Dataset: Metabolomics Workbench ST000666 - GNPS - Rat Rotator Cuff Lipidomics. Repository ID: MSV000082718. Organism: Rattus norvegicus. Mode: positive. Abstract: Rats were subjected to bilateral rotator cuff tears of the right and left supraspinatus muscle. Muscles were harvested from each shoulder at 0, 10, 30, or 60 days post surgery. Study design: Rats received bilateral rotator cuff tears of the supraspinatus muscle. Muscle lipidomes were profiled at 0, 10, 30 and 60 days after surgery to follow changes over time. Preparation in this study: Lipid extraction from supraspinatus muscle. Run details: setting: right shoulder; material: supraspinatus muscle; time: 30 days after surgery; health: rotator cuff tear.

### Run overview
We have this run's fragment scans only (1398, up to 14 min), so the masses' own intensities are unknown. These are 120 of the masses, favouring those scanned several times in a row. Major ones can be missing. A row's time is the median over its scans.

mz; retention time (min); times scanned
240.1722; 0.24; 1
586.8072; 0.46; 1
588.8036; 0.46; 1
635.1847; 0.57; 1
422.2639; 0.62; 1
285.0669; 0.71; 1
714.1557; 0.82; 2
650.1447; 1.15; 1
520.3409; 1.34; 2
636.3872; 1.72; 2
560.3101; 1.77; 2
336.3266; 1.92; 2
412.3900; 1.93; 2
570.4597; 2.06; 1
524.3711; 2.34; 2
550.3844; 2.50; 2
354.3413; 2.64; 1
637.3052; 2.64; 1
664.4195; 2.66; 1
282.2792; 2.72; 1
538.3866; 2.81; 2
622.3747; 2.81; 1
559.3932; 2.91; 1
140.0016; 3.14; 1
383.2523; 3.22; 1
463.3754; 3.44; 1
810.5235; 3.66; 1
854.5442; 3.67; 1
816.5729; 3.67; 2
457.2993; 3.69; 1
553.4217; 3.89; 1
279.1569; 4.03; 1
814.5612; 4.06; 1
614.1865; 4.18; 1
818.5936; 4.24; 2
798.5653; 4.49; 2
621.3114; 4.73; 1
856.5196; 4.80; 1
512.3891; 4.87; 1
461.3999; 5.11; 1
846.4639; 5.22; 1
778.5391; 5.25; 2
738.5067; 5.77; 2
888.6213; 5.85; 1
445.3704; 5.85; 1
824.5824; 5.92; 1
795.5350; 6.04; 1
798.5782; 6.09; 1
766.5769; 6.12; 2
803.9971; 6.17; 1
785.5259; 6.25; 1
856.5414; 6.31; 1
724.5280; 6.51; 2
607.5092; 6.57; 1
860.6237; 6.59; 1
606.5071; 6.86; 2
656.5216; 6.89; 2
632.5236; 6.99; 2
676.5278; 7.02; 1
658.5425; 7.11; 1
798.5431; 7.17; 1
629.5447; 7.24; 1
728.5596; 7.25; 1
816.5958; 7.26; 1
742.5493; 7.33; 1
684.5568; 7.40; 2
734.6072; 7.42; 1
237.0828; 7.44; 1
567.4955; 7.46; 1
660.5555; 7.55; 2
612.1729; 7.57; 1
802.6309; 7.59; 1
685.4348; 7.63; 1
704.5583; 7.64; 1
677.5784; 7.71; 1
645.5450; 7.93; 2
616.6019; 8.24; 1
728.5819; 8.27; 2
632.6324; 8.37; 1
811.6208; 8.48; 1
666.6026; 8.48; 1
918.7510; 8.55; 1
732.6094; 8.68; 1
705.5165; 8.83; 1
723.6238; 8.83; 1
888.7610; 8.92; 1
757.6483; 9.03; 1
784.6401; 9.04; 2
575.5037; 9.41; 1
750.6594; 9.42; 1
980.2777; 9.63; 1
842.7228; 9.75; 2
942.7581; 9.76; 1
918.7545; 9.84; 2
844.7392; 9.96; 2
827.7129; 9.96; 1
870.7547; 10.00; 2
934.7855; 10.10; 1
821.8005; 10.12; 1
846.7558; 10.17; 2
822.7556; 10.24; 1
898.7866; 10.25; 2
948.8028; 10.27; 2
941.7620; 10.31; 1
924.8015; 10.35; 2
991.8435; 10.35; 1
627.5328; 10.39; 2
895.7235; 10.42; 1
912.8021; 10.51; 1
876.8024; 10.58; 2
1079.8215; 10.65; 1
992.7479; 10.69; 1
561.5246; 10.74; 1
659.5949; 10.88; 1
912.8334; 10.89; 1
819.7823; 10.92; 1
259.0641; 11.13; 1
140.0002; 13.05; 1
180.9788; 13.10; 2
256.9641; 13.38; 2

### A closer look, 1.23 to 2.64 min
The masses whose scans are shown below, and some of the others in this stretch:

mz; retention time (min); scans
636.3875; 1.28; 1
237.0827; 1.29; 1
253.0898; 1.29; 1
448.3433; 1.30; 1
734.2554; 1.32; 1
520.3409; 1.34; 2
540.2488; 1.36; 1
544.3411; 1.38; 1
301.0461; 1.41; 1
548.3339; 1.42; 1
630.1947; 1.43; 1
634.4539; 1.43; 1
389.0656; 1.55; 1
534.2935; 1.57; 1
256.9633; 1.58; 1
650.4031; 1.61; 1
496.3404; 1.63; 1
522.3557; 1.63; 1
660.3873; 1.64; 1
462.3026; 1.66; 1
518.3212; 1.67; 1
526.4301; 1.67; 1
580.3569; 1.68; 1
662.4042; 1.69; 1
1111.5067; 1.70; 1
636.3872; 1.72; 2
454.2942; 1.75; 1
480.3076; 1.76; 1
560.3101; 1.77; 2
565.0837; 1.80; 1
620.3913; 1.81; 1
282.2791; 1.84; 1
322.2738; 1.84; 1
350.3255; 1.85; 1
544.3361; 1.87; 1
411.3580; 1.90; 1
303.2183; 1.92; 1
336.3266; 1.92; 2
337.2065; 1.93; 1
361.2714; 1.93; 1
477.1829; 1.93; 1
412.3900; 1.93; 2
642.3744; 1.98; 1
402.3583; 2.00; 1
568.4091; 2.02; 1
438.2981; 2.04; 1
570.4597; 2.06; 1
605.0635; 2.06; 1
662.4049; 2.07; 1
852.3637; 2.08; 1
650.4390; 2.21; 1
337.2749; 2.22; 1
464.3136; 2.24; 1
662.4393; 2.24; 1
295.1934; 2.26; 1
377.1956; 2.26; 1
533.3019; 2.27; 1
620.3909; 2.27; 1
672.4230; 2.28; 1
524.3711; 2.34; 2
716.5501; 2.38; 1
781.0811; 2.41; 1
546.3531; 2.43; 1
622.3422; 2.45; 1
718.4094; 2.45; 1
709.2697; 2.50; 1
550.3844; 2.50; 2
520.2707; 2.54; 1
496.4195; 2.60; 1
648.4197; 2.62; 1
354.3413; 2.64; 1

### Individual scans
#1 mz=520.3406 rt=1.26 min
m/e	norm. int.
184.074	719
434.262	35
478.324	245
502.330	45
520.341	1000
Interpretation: Likely formula C26H50NO7P ([M+H]+, ion C26H51NO7P+). Confidence 0.81.

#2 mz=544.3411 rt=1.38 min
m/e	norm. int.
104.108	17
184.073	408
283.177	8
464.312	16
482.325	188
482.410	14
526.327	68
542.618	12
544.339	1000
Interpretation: Assigned product ions: 526.327 C28H49NO6P+, 184.073 C5H15NO4P+, 104.108 C5H14NO+. Lipid: LPC 20:4 (C28H50NO7P, [M+H]+).

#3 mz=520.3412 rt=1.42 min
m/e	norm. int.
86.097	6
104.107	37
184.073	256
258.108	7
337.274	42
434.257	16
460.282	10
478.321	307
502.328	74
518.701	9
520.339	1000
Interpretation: Lipid: LPC 18:2 (C26H50NO7P, [M+H]+). The chain is known only by its carbons and double bonds.

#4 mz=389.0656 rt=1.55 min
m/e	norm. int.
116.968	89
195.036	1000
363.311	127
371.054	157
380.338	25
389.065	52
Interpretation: Possibly a dimer of the ion at 195.036. Mass differences fit H2O to 371.054. No formula scored well. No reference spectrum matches.

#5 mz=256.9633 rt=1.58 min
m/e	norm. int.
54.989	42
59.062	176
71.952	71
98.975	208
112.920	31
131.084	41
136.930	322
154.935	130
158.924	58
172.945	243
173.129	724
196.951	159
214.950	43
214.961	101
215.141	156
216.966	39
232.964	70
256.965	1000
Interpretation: Reads as inorganic or metal-containing ion. Confidence 0.80.

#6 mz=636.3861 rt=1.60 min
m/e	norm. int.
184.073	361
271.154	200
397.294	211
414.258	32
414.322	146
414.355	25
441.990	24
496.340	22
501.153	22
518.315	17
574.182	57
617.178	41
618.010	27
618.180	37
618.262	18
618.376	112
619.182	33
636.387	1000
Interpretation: Mass differences fit H2O to 618.376. Ranked ion formulas (unconfirmed): C33H54N3O9+, score 0.40; C36H55NNaO7+, score 0.36. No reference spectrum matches.

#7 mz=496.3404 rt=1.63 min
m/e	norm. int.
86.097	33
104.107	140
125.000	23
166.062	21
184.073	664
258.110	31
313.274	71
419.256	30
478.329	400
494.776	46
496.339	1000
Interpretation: Fragments are those of a lysophosphatidylcholine. Mass fits LPC 16:0, C24H50NO7P, as [M+H]+.

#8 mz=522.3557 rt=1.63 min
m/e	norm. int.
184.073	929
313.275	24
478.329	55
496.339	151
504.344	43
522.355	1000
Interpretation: Ion formula C26H53NO7P+; adduct and structure open. Confidence 0.97. Likely class: Glycerophospholipids.

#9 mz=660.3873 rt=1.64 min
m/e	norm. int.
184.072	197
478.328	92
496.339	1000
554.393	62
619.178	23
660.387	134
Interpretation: Ranked ion formulas (unconfirmed): C33H59NO10P+, score 0.22. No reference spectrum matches.

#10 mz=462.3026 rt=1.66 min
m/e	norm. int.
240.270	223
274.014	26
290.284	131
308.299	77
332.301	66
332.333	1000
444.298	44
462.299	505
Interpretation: Ranked ion formulas (unconfirmed): C27H44NO3S+, score 0.13. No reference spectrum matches.

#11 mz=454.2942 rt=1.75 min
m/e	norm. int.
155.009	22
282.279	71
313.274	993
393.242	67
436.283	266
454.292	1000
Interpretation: LPE 16:0, C21H44NO7P, [M+H]+; lysophosphatidylethanolamine by its class-specific fragments.

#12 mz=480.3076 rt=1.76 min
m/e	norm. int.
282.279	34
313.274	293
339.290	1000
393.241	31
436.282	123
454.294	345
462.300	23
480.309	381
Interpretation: Fragments are those of a lysophosphatidylethanolamine. Mass fits LPE 18:1, C23H46NO7P, as [M+H]+. The chain is known only by its carbons and double bonds.

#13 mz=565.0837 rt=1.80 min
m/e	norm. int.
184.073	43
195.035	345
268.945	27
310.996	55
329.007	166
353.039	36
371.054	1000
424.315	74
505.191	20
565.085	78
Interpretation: Ranked ion formulas (unconfirmed): C16H27N2O16P2+, score 0.42. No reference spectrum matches.

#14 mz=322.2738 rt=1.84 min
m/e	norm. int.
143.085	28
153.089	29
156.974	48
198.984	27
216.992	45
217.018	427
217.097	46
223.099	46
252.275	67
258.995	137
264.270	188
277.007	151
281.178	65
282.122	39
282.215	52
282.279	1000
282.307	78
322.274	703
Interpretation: Ion formula C20H36NO2+; adduct and structure open. Confidence 0.96.

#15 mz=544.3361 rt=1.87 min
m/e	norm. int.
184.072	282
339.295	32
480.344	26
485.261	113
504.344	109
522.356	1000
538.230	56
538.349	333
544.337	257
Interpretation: Mass differences fit C3H9N to 485.261. Ion formula C26H52NNaO7P+; adduct and structure open. This scan alone may not settle the call. Some main peaks are unassigned, so the spectrum may be mixed.

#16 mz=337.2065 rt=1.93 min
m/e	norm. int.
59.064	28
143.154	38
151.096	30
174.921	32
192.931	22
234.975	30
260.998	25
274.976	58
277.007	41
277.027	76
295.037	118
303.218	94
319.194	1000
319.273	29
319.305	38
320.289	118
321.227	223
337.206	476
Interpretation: Ranked ion formulas (unconfirmed): C17H29N4OS+, score 0.23. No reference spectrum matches.

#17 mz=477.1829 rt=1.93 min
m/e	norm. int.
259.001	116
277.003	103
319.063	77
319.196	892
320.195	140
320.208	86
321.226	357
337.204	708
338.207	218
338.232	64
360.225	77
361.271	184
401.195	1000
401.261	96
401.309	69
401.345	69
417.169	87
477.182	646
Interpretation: No formula scored well. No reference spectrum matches.

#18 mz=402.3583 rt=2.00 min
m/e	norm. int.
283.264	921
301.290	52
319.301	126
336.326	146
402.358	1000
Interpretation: Tentative composition C23H48NO4+. Confidence 0.86.

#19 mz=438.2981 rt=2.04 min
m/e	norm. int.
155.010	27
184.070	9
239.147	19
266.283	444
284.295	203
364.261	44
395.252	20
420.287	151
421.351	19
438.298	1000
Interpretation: LPE O-16:1, C21H44NO6P, [M+H]+ (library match). The chain is known only by its carbons and double bonds. Class: ether lysophosphatidylethanolamine.

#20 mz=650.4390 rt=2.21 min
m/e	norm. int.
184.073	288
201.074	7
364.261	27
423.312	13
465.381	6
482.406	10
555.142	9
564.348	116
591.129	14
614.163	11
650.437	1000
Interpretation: Likely the lipid PC 25:1;O (C33H64NO9P, [M+H]+). Confidence 0.81.

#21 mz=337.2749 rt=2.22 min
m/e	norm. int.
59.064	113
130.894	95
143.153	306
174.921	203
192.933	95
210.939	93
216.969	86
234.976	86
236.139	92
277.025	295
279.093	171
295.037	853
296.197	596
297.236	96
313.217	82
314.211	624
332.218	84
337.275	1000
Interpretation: Tentative composition C21H37O3+. This scan alone may not settle the call. Some main peaks are unassigned, so the spectrum may be mixed.

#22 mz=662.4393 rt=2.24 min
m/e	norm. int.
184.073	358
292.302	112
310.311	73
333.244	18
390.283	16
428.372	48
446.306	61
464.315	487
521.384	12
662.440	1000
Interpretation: Likely formula C34H66NO10P ([M+H-H2O]+, ion C34H65NO9P+). Confidence 0.74. Likely class: Glycerophospholipids.

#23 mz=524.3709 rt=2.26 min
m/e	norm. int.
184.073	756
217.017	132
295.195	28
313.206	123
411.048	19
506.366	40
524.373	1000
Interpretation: Ion formula C26H55NO7P+; adduct and structure open. This scan alone may not settle the call. Confidence 0.98.

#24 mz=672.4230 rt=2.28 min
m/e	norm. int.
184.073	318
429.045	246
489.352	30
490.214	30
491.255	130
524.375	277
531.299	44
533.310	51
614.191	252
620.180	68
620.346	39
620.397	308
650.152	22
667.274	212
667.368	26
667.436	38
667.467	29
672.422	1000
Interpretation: Comes out with scan 20, and together they fit one molecule, C33H64NO9P, as [M+H]+ there and [M+Na]+ here. So this ion is probably C33H64NNaO9P+.

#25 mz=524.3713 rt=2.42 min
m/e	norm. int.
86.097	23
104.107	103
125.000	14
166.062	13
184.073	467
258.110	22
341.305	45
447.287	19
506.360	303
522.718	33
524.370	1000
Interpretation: [M+H]+ of LPC 18:0, C26H54NO7P (rule-based lipid annotation).

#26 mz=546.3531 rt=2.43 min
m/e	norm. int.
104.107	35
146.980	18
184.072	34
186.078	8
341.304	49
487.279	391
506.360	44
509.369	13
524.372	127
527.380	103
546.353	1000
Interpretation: Assigned ions: 487.279 C23H45NaO7P+, 341.304 C21H41O3+, 104.107 C5H14NO+. Ion formula C26H54NNaO7P+; adduct and structure open. Confidence 1.00.

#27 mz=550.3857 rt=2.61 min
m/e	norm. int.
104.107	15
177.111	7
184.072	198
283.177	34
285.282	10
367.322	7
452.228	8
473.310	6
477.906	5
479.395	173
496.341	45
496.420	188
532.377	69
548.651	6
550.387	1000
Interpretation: [M+H]+ of LPC 20:1, C28H56NO7P (rule-based lipid annotation).

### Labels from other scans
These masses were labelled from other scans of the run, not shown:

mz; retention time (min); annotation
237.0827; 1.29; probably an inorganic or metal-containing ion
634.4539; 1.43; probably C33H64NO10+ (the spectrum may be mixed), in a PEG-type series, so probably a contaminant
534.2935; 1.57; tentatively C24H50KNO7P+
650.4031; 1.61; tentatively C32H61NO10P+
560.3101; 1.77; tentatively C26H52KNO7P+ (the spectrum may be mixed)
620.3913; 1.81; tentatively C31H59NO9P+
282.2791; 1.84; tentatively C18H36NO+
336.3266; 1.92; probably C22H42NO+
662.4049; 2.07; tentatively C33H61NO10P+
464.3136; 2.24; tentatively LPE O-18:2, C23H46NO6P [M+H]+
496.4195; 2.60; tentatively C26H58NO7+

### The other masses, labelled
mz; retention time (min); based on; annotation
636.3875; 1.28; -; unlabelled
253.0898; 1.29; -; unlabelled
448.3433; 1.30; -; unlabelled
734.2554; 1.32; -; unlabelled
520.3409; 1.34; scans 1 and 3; LPC 18:2, C26H50NO7P [M+H]+
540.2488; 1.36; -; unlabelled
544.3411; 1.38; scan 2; LPC 20:4, C28H50NO7P [M+H]+
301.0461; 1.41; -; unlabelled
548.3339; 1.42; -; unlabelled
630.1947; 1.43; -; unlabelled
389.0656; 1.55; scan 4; unlabelled
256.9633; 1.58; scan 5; probably an inorganic or metal-containing ion
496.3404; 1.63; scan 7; LPC 16:0, C24H50NO7P [M+H]+
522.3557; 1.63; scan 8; C26H53NO7P+
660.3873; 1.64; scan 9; unlabelled
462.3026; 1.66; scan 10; unlabelled
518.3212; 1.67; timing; probably [M+Na]+ of the molecule that gives 496.3404 (LPC 16:0)
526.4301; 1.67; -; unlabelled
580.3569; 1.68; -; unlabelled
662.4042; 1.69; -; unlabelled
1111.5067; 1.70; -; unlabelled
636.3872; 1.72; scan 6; unlabelled
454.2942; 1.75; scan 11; LPE 16:0, C21H44NO7P [M+H]+
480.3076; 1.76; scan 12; LPE 18:1, C23H46NO7P [M+H]+
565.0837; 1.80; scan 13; unlabelled
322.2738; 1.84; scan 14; C20H36NO2+
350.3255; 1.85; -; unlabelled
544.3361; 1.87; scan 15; probably C26H52NNaO7P+ (the spectrum may be mixed)
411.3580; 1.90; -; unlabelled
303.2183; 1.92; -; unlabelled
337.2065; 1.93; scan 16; unlabelled
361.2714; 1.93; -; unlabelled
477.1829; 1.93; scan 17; unlabelled
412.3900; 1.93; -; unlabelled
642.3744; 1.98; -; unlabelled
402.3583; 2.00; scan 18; tentatively C23H48NO4+
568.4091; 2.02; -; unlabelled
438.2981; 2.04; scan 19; putatively LPE O-16:1, C21H44NO6P [M+H]+
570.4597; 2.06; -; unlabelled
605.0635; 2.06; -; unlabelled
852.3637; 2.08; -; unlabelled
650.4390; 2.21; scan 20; likely PC 25:1;O, C33H64NO9P [M+H]+
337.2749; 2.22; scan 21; tentatively C21H37O3+ (the spectrum may be mixed)
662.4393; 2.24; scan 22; probably C34H66NO10P [M+H-H2O]+
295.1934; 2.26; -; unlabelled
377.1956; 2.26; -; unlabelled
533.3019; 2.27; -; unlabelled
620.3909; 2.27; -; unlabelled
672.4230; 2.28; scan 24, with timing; probably [M+Na]+ of the molecule that gives 650.4390 (likely PC 25:1;O)
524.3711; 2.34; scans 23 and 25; LPC 18:0, C26H54NO7P [M+H]+
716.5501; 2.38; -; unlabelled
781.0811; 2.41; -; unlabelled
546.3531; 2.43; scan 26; C26H54NNaO7P+
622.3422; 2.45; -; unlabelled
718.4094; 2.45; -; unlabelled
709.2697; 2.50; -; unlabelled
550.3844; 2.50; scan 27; LPC 20:1, C28H56NO7P [M+H]+
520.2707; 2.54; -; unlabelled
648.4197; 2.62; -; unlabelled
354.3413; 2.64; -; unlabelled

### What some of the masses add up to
- At 1.63 min, 2 masses probably come from one molecule, LPC 16:0 (C24H50NO7P): 496.3404 [M+H]+ and 518.3212 [M+Na]+.
- At 2.21 min, 2 masses probably come from one molecule, likely PC 25:1;O (C33H64NO9P): 650.4390 [M+H]+ and 672.4230 [M+Na]+.